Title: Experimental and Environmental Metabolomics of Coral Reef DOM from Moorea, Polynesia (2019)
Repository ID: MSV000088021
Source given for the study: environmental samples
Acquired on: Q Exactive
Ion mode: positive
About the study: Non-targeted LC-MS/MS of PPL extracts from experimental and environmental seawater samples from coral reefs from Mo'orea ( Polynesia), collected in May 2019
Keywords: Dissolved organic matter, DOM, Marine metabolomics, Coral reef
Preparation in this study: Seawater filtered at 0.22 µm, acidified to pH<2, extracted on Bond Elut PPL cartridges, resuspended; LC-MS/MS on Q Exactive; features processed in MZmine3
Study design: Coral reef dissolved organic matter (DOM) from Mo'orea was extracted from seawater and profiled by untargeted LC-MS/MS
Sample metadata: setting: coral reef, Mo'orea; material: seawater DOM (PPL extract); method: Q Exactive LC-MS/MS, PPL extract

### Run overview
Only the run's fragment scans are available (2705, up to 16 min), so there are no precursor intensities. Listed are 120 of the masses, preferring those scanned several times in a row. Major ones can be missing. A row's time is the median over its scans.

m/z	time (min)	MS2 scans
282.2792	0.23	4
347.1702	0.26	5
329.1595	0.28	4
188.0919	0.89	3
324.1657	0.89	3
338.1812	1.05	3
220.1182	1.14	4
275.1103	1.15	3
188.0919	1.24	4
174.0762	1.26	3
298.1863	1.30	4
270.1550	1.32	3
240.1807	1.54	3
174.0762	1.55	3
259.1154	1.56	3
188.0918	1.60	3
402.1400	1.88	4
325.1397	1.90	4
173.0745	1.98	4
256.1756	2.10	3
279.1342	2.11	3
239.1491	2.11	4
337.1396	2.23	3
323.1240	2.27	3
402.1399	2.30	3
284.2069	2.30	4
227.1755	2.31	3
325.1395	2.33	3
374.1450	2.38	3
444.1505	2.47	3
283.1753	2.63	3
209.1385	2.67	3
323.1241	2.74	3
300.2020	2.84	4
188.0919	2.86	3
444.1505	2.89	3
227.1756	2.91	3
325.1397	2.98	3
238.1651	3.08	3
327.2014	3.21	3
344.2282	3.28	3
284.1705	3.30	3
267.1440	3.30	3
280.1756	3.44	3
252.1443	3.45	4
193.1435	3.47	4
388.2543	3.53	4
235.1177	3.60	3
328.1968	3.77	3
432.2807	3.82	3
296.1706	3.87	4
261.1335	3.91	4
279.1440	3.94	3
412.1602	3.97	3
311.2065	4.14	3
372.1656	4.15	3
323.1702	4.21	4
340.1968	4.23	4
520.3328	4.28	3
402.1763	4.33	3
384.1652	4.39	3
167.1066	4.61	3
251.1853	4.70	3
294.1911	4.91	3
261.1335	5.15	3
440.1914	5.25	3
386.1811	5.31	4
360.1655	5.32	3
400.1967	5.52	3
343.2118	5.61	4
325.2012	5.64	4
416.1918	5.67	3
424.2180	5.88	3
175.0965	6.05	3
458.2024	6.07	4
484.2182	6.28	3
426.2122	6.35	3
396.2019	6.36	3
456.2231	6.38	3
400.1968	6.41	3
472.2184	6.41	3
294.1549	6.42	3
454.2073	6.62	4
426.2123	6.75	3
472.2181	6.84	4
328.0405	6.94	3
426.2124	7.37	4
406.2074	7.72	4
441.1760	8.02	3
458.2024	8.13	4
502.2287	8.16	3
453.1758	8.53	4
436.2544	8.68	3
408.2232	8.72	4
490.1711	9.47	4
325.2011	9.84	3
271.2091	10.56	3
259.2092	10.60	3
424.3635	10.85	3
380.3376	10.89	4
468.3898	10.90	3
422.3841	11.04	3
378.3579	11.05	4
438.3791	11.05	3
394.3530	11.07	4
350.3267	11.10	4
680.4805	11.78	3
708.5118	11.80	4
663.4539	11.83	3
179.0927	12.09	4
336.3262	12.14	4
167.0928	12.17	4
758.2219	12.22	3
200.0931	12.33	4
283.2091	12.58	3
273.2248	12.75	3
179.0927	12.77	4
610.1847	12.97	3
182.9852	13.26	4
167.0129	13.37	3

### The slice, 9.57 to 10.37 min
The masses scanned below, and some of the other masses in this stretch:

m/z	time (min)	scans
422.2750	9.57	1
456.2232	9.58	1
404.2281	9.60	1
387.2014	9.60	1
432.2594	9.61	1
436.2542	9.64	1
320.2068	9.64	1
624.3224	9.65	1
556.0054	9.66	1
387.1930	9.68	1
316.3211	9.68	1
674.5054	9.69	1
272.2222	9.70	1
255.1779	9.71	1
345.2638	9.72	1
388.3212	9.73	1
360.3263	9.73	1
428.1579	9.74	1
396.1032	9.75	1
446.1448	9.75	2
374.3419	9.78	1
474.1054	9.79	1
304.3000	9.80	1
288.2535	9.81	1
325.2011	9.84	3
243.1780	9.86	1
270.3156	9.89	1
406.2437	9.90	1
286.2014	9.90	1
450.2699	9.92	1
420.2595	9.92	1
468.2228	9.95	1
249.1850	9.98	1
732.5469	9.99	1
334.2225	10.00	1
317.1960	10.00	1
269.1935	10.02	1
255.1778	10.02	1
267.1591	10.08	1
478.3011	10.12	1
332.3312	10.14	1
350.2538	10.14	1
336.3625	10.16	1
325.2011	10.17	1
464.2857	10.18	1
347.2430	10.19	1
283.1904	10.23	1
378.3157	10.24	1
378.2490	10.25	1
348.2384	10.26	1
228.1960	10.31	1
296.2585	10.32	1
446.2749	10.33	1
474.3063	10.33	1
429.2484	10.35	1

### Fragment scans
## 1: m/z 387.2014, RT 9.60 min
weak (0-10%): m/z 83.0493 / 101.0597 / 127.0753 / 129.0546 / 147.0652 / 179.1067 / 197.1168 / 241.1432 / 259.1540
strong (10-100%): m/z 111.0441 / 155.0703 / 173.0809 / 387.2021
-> Best ion formula, uncertain: C19H31O8+. Class: Carboxylic acids and derivatives.
Peak formulas, by exact mass: m/z 387.2021 C19H31O8+ precursor | m/z 259.1540 C13H23O5+ | m/z 241.1432 C13H21O4+ | m/z 173.0809 C8H13O4+ | m/z 155.0703 C8H11O3+ | m/z 129.0546 C6H9O3+ | m/z 111.0441 C6H7O2+ | m/z 101.0597 C5H9O2+ | m/z 83.0493 C5H7O+

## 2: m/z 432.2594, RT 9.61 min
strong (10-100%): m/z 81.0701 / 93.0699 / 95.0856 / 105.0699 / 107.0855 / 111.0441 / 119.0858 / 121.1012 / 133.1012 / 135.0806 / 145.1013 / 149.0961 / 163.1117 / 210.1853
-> Best ion formula, uncertain: C21H38NO8+.
Peak formulas, by exact mass: m/z 210.1853 C13H24NO+ | m/z 163.1117 C11H15O+ | m/z 149.0961 C10H13O+ | m/z 145.1013 C11H13+ | m/z 135.0806 C9H11O+ | m/z 133.1012 C10H13+ | m/z 121.1012 C9H13+ | m/z 119.0858 C9H11+ | m/z 111.0441 C6H7O2+ | m/z 107.0855 C8H11+ | m/z 105.0699 C8H9+ | m/z 95.0856 C7H11+ | m/z 93.0699 C7H9+ | m/z 81.0701 C6H9+

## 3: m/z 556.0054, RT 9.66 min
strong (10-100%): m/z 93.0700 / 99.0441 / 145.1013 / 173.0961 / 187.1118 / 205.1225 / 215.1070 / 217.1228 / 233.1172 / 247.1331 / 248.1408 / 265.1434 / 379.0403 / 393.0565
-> Small ions: 145.1013 C11H13+, 99.0441 C5H7O2+, 93.0700 C7H9+. No confident formula. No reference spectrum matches.

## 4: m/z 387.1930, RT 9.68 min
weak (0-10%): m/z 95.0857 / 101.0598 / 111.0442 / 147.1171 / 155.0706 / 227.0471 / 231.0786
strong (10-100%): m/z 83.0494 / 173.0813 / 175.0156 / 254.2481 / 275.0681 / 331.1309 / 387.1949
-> Likely formula C21H26N2O5 ([M+H]+, ion C21H27N2O5+).

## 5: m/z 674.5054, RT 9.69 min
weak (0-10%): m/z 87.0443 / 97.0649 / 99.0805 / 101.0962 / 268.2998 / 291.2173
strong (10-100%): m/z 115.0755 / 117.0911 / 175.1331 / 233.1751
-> [M+NH4]+ of C33H68O12, probably PPG (11), CC(O)COC(C)COC(C)COC(C)COC(C)COC(C)COC(C)COC(C)COC(C)COC(C)COC(C)CO.
Possible structures for C33H68O12 [M+NH4]+ (probability): PPG (11), CC(O)COC(C)COC(C)COC(C)COC(C)COC(C)COC(C)COC(C)COC(C)COC(C)COC(C)CO: 0.71 | not listed: 0.29
Peak formulas, by exact mass: m/z 233.1751 C12H25O4+ | m/z 175.1331 C9H19O3+ | m/z 117.0911 C6H13O2+ | m/z 115.0755 C6H11O2+ | m/z 101.0962 C6H13O+ | m/z 99.0805 C6H11O+

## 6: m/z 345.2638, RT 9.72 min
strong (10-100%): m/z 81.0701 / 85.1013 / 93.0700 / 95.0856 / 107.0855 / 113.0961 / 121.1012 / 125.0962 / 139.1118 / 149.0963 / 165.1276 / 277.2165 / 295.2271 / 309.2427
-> Tentatively the lipid FA 18:1;O3 methyl ester (C19H36O5, [M+H]+).
Peak formulas, by exact mass: m/z 309.2427 C19H33O3+ (2 H2O lost) | m/z 295.2271 C18H31O3+ | m/z 277.2165 C18H29O2+ | m/z 165.1276 C11H17O+ | m/z 149.0963 C10H13O+ | m/z 139.1118 C9H15O+ | m/z 125.0962 C8H13O+ | m/z 121.1012 C9H13+ | m/z 113.0961 C7H13O+ | m/z 107.0855 C8H11+ | m/z 95.0856 C7H11+ | m/z 93.0700 C7H9+ | m/z 85.1013 C6H13+ | m/z 81.0701 C6H9+

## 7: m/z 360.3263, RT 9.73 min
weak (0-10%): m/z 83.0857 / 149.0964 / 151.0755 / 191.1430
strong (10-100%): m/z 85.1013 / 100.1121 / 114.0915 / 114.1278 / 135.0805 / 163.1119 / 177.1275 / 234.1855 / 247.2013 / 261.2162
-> Likely formula C24H41NO ([M+H]+, ion C24H42NO+).
Peak formulas, by exact mass: m/z 234.1855 C15H24NO+ | m/z 191.1430 C13H19O+ | m/z 177.1275 C12H17O+ | m/z 163.1119 C11H15O+ | m/z 149.0964 C10H13O+ | m/z 135.0805 C9H11O+ | m/z 114.1278 C7H16N+ | m/z 114.0915 C6H12NO+ | m/z 100.1121 C6H14N+ | m/z 85.1013 C6H13+ | m/z 83.0857 C6H11+

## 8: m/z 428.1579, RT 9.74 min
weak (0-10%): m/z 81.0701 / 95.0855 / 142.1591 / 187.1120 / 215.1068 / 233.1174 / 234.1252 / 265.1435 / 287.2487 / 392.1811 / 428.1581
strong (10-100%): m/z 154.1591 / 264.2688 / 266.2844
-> Small ions: 154.1591 C10H20N+, 81.0701 C6H9+. No confident formula. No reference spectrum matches.

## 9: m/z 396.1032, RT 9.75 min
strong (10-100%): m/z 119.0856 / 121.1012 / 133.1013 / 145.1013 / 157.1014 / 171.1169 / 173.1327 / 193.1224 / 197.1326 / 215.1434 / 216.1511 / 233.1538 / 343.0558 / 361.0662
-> Losses from the precursor: H2O + NH3 to 361.0662. Small ions: 173.1327 C13H17+, 171.1169 C13H15+, 157.1014 C12H13+, 145.1013 C11H13+, 133.1013 C10H13+, 121.1012 C9H13+, 119.0856 C9H11+. No confident formula. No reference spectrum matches.

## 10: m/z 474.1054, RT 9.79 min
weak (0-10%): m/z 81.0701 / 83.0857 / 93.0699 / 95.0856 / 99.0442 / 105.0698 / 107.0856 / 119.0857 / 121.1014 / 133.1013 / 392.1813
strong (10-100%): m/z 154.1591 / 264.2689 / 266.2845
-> Small ions: 154.1591 C10H20N+, 81.0701 C6H9+. No confident formula. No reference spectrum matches.

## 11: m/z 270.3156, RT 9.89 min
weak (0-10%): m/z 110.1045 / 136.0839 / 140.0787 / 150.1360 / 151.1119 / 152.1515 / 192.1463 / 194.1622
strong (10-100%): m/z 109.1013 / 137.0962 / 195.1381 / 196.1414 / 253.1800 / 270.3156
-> Ion formula C18H40N+; adduct and structure open. A better scan would help confirm this.

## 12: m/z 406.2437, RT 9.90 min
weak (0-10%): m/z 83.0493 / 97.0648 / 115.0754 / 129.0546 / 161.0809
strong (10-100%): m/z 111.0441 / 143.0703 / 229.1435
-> Likely formula C19H32O8 ([M+NH4]+, ion C19H36NO8+).
Possible structures for C19H32O8 [M+NH4]+ (probability): COC(=O)CCCCC(=O)OCC(C)(C)COC(=O)CCCCC(=O)OC (in silico): 0.12 | not listed: 0.88
Peak formulas, by exact mass: m/z 229.1435 C12H21O4+ | m/z 161.0809 C7H13O4+ | m/z 143.0703 C7H11O3+ | m/z 129.0546 C6H9O3+ | m/z 115.0754 C6H11O2+ | m/z 111.0441 C6H7O2+

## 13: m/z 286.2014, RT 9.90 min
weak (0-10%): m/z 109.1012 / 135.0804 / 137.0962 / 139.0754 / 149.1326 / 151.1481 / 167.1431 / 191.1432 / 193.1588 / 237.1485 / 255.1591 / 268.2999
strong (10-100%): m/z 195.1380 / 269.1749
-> Ion formula C15H28NO4+; adduct and structure open.
Peak formulas, by exact mass: m/z 269.1749 C15H25O4+ (NH3 lost) | m/z 255.1591 C14H23O4+ (CH5N lost) | m/z 237.1485 C14H21O3+ | m/z 195.1380 C12H19O2+ (C3H9NO2 lost) | m/z 193.1588 C13H21O+ (C2H7NO3 lost) | m/z 191.1432 C13H19O+ | m/z 167.1431 C11H19O+ | m/z 151.1481 C11H19+ | m/z 149.1326 C11H17+ | m/z 139.0754 C8H11O2+ | m/z 137.0962 C9H13O+ | m/z 135.0804 C9H11O+ | m/z 109.1012 C8H13+

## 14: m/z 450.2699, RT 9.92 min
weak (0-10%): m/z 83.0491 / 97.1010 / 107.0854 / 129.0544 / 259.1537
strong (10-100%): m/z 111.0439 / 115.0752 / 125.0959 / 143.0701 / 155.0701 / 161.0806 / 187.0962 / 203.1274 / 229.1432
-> Likely formula C21H36O9 ([M+NH4]+, ion C21H40NO9+).
Peak formulas, by exact mass: m/z 259.1537 C13H23O5+ | m/z 229.1432 C12H21O4+ | m/z 203.1274 C10H19O4+ | m/z 187.0962 C9H15O4+ | m/z 161.0806 C7H13O4+ | m/z 155.0701 C8H11O3+ | m/z 143.0701 C7H11O3+ | m/z 129.0544 C6H9O3+ | m/z 125.0959 C8H13O+ | m/z 115.0752 C6H11O2+ | m/z 111.0439 C6H7O2+ | m/z 107.0854 C8H11+ | m/z 97.1010 C7H13+ | m/z 83.0491 C5H7O+

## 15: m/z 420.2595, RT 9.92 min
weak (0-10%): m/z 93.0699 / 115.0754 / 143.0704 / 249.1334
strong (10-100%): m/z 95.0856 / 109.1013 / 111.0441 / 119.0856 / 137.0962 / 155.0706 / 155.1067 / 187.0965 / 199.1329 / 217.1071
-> Likely formula C20H34O8 ([M+NH4]+, ion C20H38NO8+).
Peak formulas, by exact mass: m/z 249.1334 C11H21O6+ | m/z 217.1071 C10H17O5+ | m/z 199.1329 C11H19O3+ | m/z 187.0965 C9H15O4+ | m/z 155.1067 C9H15O2+ | m/z 155.0706 C8H11O3+ | m/z 143.0704 C7H11O3+ | m/z 137.0962 C9H13O+ | m/z 119.0856 C9H11+ | m/z 115.0754 C6H11O2+ | m/z 111.0441 C6H7O2+ | m/z 109.1013 C8H13+ | m/z 95.0856 C7H11+ | m/z 93.0699 C7H9+

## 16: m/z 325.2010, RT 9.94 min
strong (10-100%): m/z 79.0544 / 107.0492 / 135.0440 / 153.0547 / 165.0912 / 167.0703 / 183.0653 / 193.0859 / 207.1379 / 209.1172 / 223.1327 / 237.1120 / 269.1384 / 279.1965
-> Ion formula C18H29O5+; adduct and structure open.
Peak formulas, by exact mass: m/z 279.1965 C17H27O3+ (CH2O2 lost) | m/z 269.1384 C14H21O5+ (C4H8 lost) | m/z 237.1120 C13H17O4+ (C5H12O lost) | m/z 223.1327 C13H19O3+ | m/z 209.1172 C12H17O3+ | m/z 207.1379 C13H19O2+ | m/z 193.0859 C11H13O3+ | m/z 183.0653 C9H11O4+ | m/z 167.0703 C9H11O3+ | m/z 165.0912 C10H13O2+ | m/z 153.0547 C8H9O3+ | m/z 135.0440 C8H7O2+ | m/z 107.0492 C7H7O+ | m/z 79.0544 C6H7+

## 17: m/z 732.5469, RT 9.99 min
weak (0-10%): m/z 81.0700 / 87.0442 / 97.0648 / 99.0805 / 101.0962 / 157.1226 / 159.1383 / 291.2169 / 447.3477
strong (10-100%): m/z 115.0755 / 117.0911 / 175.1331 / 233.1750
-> [M+NH4]+ of C36H74O13; best candidate, uncertain: PPG (12), CC(O)COC(C)COC(C)COC(C)COC(C)COC(C)COC(C)COC(C)COC(C)COC(C)COC(C)COC(C)CO. Class: Organooxygen compounds.
Possible structures for C36H74O13 [M+NH4]+ (probability): PPG (12), CC(O)COC(C)COC(C)COC(C)COC(C)COC(C)COC(C)COC(C)COC(C)COC(C)COC(C)COC(C)CO: 0.68 | OCCCOCCCOCCCOCCCOCCCOCCCOCCCOCCCOCCCOCCCOCCCOCCCO: 0.05 | not listed: 0.27
Peak formulas, by exact mass: m/z 233.1750 C12H25O4+ | m/z 175.1331 C9H19O3+ | m/z 117.0911 C6H13O2+ | m/z 115.0755 C6H11O2+ | m/z 101.0962 C6H13O+ | m/z 99.0805 C6H11O+ | m/z 97.0648 C6H9O+

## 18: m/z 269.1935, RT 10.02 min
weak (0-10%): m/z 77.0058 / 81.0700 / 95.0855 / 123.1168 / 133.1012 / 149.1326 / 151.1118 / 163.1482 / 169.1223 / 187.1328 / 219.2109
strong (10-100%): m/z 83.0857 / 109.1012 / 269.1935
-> Small ions: 163.1482 C12H19+, 151.1118 C10H15O+, 149.1326 C11H17+, 123.1168 C9H15+, 109.1012 C8H13+, 95.0855 C7H11+, 83.0857 C6H11+, 81.0700 C6H9+. Tentative formulas, best first: C16H29OS+ 0.41. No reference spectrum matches.

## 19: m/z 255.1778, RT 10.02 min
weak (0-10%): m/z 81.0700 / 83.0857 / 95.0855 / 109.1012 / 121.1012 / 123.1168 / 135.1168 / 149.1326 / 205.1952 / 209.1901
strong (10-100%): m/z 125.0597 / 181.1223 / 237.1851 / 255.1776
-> Best ion formula, uncertain: C15H27OS+. A better scan would help confirm this.
Peak formulas, by exact mass: m/z 255.1776 C15H27OS+ precursor | m/z 209.1901 C14H25O+ (CH2S lost) | m/z 205.1952 C15H25+ (H2OS lost) | m/z 149.1326 C11H17+ | m/z 135.1168 C10H15+ | m/z 123.1168 C9H15+ | m/z 121.1012 C9H13+ | m/z 109.1012 C8H13+ | m/z 95.0855 C7H11+ | m/z 83.0857 C6H11+ | m/z 81.0700 C6H9+

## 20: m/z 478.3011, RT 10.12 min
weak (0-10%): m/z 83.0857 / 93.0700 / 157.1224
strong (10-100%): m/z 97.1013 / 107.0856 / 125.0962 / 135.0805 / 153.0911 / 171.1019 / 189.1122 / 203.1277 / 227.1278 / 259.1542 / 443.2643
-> Best ion formula, uncertain: C23H44NO9+.
Peak formulas, by exact mass: m/z 443.2643 C23H39O8+ (H2O + NH3 lost) | m/z 259.1542 C13H23O5+ | m/z 227.1278 C12H19O4+ | m/z 203.1277 C10H19O4+ | m/z 189.1122 C9H17O4+ | m/z 171.1019 C9H15O3+ | m/z 157.1224 C9H17O2+ | m/z 153.0911 C9H13O2+ | m/z 135.0805 C9H11O+ | m/z 125.0962 C8H13O+ | m/z 107.0856 C8H11+ | m/z 97.1013 C7H13+ | m/z 93.0700 C7H9+ | m/z 83.0857 C6H11+

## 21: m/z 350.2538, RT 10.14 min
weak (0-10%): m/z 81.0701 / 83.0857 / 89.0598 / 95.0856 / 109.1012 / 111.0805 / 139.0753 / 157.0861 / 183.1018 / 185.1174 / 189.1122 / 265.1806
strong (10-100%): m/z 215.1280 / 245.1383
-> Best ion formula, uncertain: C17H36NO6+.

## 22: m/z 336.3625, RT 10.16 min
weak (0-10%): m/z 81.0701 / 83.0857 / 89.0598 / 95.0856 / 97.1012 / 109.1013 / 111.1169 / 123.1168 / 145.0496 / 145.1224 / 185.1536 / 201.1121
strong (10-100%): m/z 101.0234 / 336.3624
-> Small ions: 123.1168 C9H15+, 111.1169 C8H15+, 109.1013 C8H13+, 101.0234 C4H5O3+, 97.1012 C7H13+, 95.0856 C7H11+, 89.0598 C4H9O2+, 83.0857 C6H11+, 81.0701 C6H9+. No confident formula. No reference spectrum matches.

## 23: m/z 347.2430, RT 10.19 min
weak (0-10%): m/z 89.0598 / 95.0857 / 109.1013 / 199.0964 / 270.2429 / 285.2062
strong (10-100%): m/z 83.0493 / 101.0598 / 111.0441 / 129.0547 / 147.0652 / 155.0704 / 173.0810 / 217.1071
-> [M+H]+ of C18H34O6; a weak lead is 6-O-[2-(2-hydroxyethoxy)ethyl] 1-O-octyl hexanedioate, CCCCCCCCOC(=O)CCCCC(=O)OCCOCCO or something close to it.
Possible structures for C18H34O6 [M+H]+ (probability): 6-O-[2-(2-hydroxyethoxy)ethyl] 1-O-octyl hexanedioate, CCCCCCCCOC(=O)CCCCC(=O)OCCOCCO: 0.27 | not listed: 0.73
Peak formulas, by exact mass: m/z 285.2062 C16H29O4+ (C2H6O2 lost) | m/z 217.1071 C10H17O5+ | m/z 173.0810 C8H13O4+ | m/z 155.0704 C8H11O3+ | m/z 147.0652 C6H11O4+ | m/z 129.0547 C6H9O3+ | m/z 111.0441 C6H7O2+ | m/z 109.1013 C8H13+ | m/z 101.0598 C5H9O2+ | m/z 83.0493 C5H7O+

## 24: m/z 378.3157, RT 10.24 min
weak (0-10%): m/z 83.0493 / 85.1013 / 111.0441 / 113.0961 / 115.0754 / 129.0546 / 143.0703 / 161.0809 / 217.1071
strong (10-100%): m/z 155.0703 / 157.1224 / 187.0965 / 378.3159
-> Small ions: 157.1224 C9H17O2+, 155.0703 C8H11O3+, 111.0441 C6H7O2+. No confident formula. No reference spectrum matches.

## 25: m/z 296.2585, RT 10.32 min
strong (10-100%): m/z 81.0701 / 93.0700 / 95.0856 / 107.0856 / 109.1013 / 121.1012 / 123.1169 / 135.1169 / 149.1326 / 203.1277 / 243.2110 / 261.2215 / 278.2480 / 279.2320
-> Ion formula C18H34NO2+; adduct and structure open.
Peak formulas, by exact mass: m/z 279.2320 C18H31O2+ (NH3 lost) | m/z 278.2480 C18H32NO+ (H2O lost) | m/z 261.2215 C18H29O+ (H2O + NH3 lost) | m/z 243.2110 C18H27+ (2 H2O + NH3 lost) | m/z 149.1326 C11H17+ | m/z 135.1169 C10H15+ | m/z 123.1169 C9H15+ | m/z 121.1012 C9H13+ | m/z 109.1013 C8H13+ | m/z 107.0856 C8H11+ | m/z 95.0856 C7H11+ | m/z 93.0700 C7H9+ | m/z 81.0701 C6H9+

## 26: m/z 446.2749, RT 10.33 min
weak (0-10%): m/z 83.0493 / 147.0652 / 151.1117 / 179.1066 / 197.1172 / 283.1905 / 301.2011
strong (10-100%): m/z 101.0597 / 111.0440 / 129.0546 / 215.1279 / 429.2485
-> Ion formula C22H40NO8+; adduct and structure open.
Peak formulas, by exact mass: m/z 429.2485 C22H37O8+ (NH3 lost) | m/z 301.2011 C16H29O5+ | m/z 283.1905 C16H27O4+ | m/z 215.1279 C11H19O4+ | m/z 197.1172 C11H17O3+ | m/z 179.1066 C11H15O2+ | m/z 147.0652 C6H11O4+ | m/z 129.0546 C6H9O3+ | m/z 111.0440 C6H7O2+ | m/z 101.0597 C5H9O2+ | m/z 83.0493 C5H7O+

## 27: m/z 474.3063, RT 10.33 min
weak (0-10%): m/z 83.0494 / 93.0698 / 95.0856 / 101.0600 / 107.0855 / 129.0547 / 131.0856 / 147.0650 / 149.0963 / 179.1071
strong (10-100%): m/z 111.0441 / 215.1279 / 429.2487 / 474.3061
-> Best ion formula, uncertain: C24H44NO8+. A better scan would help confirm this.
Peak formulas, by exact mass: m/z 474.3061 C24H44NO8+ precursor | m/z 429.2487 C22H37O8+ (C2H7N lost) | m/z 215.1279 C11H19O4+ | m/z 179.1071 C11H15O2+ | m/z 149.0963 C10H13O+ | m/z 147.0650 C6H11O4+ | m/z 131.0856 C10H11+ | m/z 129.0547 C6H9O3+ | m/z 111.0441 C6H7O2+ | m/z 107.0855 C8H11+ | m/z 101.0600 C5H9O2+ | m/z 95.0856 C7H11+ | m/z 83.0494 C5H7O+

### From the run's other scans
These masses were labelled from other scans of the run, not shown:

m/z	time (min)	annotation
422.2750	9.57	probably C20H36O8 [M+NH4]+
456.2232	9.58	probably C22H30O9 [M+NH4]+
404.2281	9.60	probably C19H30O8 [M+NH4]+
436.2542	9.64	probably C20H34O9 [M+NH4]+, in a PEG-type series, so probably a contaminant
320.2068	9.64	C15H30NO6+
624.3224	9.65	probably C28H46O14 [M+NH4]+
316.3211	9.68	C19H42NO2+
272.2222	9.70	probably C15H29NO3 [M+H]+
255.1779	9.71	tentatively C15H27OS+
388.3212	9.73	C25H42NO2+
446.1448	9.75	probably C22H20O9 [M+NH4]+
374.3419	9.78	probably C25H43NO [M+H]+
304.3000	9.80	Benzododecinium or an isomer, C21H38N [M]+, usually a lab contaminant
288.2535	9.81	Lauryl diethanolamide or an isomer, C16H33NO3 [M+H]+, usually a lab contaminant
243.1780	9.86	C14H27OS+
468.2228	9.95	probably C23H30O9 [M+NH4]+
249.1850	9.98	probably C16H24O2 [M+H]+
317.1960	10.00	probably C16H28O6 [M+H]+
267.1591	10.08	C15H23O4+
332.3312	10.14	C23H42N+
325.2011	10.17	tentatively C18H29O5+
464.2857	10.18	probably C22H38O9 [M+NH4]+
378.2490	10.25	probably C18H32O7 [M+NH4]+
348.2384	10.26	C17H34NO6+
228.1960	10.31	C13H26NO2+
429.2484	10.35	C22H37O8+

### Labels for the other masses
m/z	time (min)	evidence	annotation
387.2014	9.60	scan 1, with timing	probably [M+H]+ of the molecule that gives 404.2281 (C19H30O8)
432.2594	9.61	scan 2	tentatively C21H38NO8+
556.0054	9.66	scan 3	unknown
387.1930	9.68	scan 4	probably C21H26N2O5 [M+H]+
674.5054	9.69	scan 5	likely PPG (11), C33H68O12 [M+NH4]+, usually a lab contaminant
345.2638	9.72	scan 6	tentatively FA 18:1;O3 methyl ester, C19H36O5 [M+H]+
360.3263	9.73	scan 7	probably C24H41NO [M+H]+
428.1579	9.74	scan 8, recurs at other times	unknown (perhaps background, or a peak's tail)
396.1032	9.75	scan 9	unknown
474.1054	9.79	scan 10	unknown
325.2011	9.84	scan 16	C18H29O5+
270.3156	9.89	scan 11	probably C18H40N+
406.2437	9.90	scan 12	probably C19H32O8 [M+NH4]+
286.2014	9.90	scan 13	C15H28NO4+
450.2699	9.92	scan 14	probably C21H36O9 [M+NH4]+
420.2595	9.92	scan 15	probably C20H34O8 [M+NH4]+
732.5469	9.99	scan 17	tentatively PPG (12), C36H74O13 [M+NH4]+, usually a lab contaminant
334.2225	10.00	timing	probably [M+NH4]+ of the molecule that gives 317.1960 (C16H28O6)
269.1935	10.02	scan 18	unknown
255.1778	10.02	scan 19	tentatively C15H27OS+
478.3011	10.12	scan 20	tentatively C23H44NO9+
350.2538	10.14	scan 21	tentatively C17H36NO6+
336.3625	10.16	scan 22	unknown
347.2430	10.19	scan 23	tentatively 6-O-[2-(2-hydroxyethoxy)ethyl] 1-O-octyl hexanedioate or an isomer, C18H34O6 [M+H]+
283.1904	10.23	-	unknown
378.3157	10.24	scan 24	unknown
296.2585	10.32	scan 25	C18H34NO2+
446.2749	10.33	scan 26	C22H40NO8+
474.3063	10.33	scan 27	tentatively C24H44NO8+

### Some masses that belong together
- At 9.60 min, 2 masses probably come from one molecule, C19H30O8: 404.2281 [M+NH4]+ and 387.2014 [M+H]+.
- At 10.00 min, 2 masses probably come from one molecule, C16H28O6: 317.1960 [M+H]+ and 334.2225 [M+NH4]+.